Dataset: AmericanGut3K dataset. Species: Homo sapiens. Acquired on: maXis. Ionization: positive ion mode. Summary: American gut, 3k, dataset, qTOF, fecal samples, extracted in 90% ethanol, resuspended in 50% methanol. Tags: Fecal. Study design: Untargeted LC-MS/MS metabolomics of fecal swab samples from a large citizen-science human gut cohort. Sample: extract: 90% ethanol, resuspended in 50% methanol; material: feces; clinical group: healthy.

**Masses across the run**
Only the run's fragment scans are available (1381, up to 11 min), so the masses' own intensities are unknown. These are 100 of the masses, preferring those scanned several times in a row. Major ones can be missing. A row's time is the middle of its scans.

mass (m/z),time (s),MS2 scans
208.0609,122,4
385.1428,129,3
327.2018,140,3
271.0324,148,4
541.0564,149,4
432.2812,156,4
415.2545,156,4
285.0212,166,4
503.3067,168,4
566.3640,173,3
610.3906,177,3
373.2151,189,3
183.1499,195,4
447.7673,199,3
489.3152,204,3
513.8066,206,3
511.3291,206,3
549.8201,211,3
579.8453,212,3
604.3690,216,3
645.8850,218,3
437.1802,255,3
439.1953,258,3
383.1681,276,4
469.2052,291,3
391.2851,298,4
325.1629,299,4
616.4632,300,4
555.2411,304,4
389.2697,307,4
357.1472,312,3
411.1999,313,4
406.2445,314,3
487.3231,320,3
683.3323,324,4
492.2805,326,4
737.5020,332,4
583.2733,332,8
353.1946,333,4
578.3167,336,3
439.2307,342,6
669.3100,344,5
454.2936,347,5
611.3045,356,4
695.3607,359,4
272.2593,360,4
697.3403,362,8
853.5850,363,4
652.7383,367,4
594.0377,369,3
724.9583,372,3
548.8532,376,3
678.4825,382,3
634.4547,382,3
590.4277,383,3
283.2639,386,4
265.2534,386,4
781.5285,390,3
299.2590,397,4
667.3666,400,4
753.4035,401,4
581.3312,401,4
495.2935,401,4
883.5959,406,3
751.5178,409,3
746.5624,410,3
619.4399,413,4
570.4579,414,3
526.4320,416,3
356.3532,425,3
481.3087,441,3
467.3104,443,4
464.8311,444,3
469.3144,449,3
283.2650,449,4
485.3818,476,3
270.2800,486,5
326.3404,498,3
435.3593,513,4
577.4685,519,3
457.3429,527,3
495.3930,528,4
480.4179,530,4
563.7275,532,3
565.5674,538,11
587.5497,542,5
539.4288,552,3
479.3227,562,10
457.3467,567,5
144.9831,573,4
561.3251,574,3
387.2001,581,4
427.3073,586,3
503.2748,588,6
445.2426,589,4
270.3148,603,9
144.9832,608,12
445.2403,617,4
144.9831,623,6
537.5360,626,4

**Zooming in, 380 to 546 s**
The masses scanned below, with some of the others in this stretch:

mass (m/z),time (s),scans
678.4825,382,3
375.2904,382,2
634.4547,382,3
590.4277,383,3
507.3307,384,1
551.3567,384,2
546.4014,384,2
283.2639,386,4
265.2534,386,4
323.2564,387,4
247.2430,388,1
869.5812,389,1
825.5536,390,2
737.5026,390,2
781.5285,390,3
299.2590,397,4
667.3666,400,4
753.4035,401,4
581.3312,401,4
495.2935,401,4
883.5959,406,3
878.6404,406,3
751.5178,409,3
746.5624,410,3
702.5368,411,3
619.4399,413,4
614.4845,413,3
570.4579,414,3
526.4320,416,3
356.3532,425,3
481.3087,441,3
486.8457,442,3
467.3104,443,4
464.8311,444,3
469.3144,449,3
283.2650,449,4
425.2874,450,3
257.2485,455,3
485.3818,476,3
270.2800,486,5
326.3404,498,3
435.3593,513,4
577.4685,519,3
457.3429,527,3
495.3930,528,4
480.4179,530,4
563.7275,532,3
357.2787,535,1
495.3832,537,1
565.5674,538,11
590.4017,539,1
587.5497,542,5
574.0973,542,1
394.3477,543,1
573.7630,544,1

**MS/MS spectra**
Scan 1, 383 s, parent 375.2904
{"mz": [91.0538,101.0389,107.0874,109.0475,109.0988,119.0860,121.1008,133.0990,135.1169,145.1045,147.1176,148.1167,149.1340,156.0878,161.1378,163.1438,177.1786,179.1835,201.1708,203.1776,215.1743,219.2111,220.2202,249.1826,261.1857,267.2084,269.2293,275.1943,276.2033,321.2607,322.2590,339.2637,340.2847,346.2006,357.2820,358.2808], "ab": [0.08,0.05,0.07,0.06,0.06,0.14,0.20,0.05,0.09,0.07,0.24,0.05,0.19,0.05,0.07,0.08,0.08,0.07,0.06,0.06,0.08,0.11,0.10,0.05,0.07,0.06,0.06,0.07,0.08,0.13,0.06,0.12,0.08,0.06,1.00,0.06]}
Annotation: Ion formula C24H39O3+; adduct and structure open.

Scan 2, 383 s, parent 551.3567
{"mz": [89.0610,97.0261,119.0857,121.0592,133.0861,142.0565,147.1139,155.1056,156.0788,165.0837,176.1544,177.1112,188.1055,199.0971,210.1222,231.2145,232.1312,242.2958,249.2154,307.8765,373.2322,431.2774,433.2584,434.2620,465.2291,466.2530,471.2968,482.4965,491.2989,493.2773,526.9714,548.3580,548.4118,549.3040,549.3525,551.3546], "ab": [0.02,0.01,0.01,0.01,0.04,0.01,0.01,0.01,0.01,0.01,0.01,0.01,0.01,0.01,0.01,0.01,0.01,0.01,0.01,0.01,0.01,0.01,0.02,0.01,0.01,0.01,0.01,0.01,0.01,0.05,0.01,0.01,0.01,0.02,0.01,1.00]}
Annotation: Ion formula probably C29H52NaO8+. Another ion of the same compound would help confirm this.

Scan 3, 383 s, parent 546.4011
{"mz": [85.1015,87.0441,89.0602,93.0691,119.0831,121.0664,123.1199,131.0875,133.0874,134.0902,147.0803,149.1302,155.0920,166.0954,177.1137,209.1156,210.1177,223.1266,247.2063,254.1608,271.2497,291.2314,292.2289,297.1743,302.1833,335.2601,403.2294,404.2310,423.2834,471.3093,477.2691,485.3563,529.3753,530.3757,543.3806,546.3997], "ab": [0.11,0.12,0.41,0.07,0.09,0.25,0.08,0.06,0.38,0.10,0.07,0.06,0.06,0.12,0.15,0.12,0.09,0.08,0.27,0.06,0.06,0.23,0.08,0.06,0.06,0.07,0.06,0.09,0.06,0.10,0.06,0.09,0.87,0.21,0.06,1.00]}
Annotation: Mass differences fit NH3 to 529.3753. Ion formula probably C29H56NO8+.

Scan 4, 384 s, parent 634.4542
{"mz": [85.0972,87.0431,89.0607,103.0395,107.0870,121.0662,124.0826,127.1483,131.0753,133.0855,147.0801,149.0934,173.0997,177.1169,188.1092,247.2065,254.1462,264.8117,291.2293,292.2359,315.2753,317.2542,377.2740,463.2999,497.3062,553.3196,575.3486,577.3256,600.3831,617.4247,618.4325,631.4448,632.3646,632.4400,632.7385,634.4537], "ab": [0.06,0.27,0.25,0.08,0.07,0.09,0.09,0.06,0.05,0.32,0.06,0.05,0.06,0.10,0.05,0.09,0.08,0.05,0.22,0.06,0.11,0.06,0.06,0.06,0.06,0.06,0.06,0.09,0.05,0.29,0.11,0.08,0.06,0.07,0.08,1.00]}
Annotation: Mass differences fit NH3 to 617.4247. Ion formula probably C33H64NO10+. A better scan would help confirm this.

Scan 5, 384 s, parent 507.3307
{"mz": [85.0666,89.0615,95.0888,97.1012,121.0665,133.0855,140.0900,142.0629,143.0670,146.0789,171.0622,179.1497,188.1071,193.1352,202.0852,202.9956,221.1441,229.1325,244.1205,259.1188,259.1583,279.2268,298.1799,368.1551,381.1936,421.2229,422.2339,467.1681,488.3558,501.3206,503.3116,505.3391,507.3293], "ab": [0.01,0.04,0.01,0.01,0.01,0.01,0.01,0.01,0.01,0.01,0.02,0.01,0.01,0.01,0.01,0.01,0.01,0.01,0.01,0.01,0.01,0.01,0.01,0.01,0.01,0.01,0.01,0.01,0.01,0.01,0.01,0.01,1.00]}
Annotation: Ion formula probably C27H48NaO7+. A better scan would help confirm this.

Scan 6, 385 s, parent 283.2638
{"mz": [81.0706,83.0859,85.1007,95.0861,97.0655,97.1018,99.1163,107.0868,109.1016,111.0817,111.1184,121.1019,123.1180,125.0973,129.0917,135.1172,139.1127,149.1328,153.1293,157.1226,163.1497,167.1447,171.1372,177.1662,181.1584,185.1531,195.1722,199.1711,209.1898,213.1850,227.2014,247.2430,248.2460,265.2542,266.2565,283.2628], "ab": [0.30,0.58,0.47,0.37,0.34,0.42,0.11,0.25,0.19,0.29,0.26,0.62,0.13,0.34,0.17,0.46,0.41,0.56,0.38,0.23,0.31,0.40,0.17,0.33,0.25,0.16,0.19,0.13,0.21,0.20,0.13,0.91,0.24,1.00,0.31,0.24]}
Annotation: Mass differences fit 2 H2O to 247.2430, C4H8 to 227.2014. Ion formula C18H35O2+; adduct and structure open.

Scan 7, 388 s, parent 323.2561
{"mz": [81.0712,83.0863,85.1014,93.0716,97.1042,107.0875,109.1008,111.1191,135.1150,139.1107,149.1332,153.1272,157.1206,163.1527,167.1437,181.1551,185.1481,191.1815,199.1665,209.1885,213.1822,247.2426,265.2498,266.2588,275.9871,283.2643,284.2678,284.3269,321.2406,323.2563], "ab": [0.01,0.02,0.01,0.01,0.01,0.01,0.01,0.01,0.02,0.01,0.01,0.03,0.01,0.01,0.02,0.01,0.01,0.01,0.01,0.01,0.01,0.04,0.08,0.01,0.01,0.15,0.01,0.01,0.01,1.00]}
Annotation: Ion formula probably C18H36NaO3+.

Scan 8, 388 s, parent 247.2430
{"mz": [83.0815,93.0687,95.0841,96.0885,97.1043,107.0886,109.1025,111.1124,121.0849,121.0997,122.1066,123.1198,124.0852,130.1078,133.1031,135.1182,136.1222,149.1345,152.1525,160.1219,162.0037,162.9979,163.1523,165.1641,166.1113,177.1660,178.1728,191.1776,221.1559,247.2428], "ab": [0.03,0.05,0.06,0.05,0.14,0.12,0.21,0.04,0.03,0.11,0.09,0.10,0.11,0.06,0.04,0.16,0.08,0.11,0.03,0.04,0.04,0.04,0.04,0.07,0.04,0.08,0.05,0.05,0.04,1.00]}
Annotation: Ion formula C18H31+; adduct and structure open. A better scan would help confirm this.

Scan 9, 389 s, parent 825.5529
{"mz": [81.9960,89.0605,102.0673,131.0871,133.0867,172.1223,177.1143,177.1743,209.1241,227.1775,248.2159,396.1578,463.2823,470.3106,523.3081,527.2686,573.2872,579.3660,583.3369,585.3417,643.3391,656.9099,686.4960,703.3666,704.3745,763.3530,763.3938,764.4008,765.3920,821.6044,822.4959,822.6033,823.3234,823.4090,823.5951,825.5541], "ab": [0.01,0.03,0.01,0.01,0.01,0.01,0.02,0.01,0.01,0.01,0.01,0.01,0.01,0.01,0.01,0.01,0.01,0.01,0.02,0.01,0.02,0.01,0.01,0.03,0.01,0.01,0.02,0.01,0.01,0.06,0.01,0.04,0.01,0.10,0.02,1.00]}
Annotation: Ion formula probably C40H82NaO15+. Another ion of the same compound would help confirm this.

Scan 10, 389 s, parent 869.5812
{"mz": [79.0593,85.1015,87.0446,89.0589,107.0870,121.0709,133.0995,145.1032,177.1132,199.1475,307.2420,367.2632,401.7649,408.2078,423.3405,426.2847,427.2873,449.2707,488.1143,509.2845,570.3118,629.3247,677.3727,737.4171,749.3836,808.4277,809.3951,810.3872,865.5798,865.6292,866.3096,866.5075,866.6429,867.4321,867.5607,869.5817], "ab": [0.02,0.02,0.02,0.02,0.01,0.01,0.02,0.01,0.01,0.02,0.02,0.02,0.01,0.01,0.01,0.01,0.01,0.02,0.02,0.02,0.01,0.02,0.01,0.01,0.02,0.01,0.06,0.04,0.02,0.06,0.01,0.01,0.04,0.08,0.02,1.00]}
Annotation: Ion formula probably C42H86NaO16+. Another ion of the same compound would help confirm this.

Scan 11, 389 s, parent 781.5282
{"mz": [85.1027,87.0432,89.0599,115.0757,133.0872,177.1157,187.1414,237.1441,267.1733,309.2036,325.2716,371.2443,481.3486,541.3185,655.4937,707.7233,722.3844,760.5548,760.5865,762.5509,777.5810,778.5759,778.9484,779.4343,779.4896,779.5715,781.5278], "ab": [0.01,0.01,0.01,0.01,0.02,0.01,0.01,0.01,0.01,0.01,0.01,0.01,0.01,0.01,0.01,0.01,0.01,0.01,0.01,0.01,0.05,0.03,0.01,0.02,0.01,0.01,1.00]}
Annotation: Ion formula probably C38H78NaO14+. Another ion of the same compound would help confirm this.

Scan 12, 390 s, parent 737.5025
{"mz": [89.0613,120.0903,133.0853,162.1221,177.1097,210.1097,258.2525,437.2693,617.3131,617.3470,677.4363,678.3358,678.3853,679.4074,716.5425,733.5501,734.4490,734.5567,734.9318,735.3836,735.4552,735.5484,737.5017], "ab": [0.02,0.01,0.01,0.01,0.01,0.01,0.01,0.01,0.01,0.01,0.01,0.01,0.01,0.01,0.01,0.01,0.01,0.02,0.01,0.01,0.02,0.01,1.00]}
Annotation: Ion formula probably C36H74NaO13+.

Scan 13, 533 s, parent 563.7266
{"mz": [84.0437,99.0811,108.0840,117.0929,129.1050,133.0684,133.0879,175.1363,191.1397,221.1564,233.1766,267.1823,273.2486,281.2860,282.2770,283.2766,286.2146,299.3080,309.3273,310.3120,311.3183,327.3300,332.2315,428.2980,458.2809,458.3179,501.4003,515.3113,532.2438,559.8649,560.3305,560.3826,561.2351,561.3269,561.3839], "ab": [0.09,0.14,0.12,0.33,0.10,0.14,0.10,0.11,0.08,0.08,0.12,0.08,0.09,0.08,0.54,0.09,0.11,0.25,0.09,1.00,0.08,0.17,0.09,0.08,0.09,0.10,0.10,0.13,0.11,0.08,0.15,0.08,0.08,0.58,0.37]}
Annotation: By mass alone: 99.0811 C6H11O+, 84.0437 C4H6NO+. Formula: undetermined. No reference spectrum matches.

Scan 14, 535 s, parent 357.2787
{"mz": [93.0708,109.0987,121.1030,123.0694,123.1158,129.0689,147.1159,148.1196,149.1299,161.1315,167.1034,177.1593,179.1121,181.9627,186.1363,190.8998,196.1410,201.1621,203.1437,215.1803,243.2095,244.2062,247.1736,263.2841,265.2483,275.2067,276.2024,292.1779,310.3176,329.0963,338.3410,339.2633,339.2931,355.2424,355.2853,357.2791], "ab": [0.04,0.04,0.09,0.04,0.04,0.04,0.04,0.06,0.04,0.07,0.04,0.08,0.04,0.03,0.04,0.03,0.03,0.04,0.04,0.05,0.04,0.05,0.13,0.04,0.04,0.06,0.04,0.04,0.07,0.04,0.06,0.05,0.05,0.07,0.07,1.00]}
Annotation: Ion formula probably C24H37O2+.

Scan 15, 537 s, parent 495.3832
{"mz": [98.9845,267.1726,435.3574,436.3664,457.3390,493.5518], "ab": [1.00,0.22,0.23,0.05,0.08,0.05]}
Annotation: Ion formula probably C26H56O6P+. A better scan would help confirm this.

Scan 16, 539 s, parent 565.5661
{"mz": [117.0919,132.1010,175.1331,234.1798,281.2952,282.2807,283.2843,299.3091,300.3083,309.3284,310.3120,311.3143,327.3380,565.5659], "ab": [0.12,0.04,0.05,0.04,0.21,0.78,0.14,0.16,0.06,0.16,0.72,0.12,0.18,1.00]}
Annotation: Ion formula C36H73N2O2+; adduct and structure open. A better scan would help confirm this.

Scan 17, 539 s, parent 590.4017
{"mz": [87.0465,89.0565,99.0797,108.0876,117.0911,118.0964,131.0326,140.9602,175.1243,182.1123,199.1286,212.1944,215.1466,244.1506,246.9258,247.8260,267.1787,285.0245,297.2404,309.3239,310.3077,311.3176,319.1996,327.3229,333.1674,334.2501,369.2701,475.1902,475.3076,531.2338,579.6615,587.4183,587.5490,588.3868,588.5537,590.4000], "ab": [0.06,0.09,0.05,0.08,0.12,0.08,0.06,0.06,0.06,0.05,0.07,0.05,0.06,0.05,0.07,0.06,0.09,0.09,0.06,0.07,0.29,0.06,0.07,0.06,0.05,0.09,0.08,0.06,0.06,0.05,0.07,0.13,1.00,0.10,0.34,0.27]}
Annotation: Ion formula probably C32H57NNaO7+. Another ion of the same compound would help confirm this. Some main peaks are unassigned, so the spectrum may be mixed.

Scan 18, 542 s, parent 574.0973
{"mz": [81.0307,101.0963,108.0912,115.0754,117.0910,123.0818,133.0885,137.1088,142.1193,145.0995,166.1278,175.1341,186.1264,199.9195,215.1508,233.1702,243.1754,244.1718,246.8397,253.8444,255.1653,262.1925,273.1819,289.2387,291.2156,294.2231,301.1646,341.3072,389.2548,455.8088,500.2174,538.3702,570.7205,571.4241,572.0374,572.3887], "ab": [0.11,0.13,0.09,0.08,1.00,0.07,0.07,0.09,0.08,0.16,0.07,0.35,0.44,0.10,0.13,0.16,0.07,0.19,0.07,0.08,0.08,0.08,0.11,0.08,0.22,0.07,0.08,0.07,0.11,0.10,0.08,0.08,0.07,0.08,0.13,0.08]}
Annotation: By mass alone: 117.0910 C6H13O2+, 115.0754 C6H11O2+, 101.0963 C6H13O+. Formula candidates: C16H29N3NaO14S2+ 0.13. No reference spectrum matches.

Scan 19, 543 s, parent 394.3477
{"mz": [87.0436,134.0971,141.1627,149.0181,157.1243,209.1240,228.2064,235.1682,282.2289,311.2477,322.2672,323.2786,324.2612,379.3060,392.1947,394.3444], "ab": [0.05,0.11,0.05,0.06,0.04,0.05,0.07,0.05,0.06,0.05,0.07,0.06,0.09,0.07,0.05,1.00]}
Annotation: Ion formula probably C28H44N+. A better scan would help confirm this.

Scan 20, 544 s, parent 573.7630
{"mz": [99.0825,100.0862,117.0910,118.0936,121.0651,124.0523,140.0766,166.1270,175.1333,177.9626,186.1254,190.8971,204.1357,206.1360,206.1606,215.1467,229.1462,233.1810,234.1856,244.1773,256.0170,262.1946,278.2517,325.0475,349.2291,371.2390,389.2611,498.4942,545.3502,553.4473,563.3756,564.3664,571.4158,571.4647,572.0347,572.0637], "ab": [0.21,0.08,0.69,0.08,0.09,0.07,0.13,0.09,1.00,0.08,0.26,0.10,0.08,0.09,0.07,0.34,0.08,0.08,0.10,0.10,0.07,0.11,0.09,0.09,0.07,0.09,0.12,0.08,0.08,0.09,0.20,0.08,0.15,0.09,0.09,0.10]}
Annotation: By mass alone: 121.0651 C8H9O+, 117.0910 C6H13O2+. Formula: undetermined. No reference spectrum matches.

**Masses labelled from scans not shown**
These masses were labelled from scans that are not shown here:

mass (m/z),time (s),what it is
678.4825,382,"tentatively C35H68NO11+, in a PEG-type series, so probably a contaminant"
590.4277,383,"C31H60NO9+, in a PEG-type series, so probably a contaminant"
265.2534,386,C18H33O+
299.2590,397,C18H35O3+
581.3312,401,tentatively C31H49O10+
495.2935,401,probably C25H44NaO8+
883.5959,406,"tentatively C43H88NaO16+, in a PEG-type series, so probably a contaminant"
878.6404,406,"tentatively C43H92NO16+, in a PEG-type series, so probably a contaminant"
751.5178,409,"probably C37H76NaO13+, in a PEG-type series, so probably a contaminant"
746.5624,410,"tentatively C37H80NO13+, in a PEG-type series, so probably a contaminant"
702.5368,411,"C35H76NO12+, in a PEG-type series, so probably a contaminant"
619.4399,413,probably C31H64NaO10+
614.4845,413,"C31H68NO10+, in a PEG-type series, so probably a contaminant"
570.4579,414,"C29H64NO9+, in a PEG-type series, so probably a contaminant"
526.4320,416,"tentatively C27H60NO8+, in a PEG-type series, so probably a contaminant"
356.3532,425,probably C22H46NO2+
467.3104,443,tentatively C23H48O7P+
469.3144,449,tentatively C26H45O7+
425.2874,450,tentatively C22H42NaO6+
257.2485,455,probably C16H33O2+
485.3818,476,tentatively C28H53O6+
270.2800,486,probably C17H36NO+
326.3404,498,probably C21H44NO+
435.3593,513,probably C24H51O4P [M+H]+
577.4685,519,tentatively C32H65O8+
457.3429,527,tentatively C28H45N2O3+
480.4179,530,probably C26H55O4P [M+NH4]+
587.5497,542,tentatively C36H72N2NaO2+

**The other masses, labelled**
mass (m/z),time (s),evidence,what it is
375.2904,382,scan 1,probably C24H39O3+
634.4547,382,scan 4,"tentatively C33H64NO10+, in a PEG-type series, so probably a contaminant"
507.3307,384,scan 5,tentatively C27H48NaO7+
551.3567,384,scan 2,tentatively C29H52NaO8+
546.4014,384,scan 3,"tentatively C29H56NO8+, in a PEG-type series, so probably a contaminant"
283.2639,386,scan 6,C18H35O2+
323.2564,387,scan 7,tentatively C18H36NaO3+
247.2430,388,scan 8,probably C18H31+
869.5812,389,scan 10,"tentatively C42H86NaO16+, in a PEG-type series, so probably a contaminant"
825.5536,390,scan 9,"tentatively C40H82NaO15+, in a PEG-type series, so probably a contaminant"
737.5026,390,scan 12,"tentatively C36H74NaO13+, in a PEG-type series, so probably a contaminant"
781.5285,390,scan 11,"tentatively C38H78NaO14+, in a PEG-type series, so probably a contaminant"
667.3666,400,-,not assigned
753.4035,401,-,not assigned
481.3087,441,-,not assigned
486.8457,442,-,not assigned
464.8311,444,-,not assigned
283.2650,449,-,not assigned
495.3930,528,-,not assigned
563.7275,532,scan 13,not assigned
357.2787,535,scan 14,tentatively C24H37O2+
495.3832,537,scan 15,tentatively C26H56O6P+
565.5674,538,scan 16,probably C36H73N2O2+
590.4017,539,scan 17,tentatively C32H57NNaO7+ (the spectrum may be mixed)
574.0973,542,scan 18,not assigned
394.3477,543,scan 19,tentatively C28H44N+
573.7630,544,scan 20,not assigned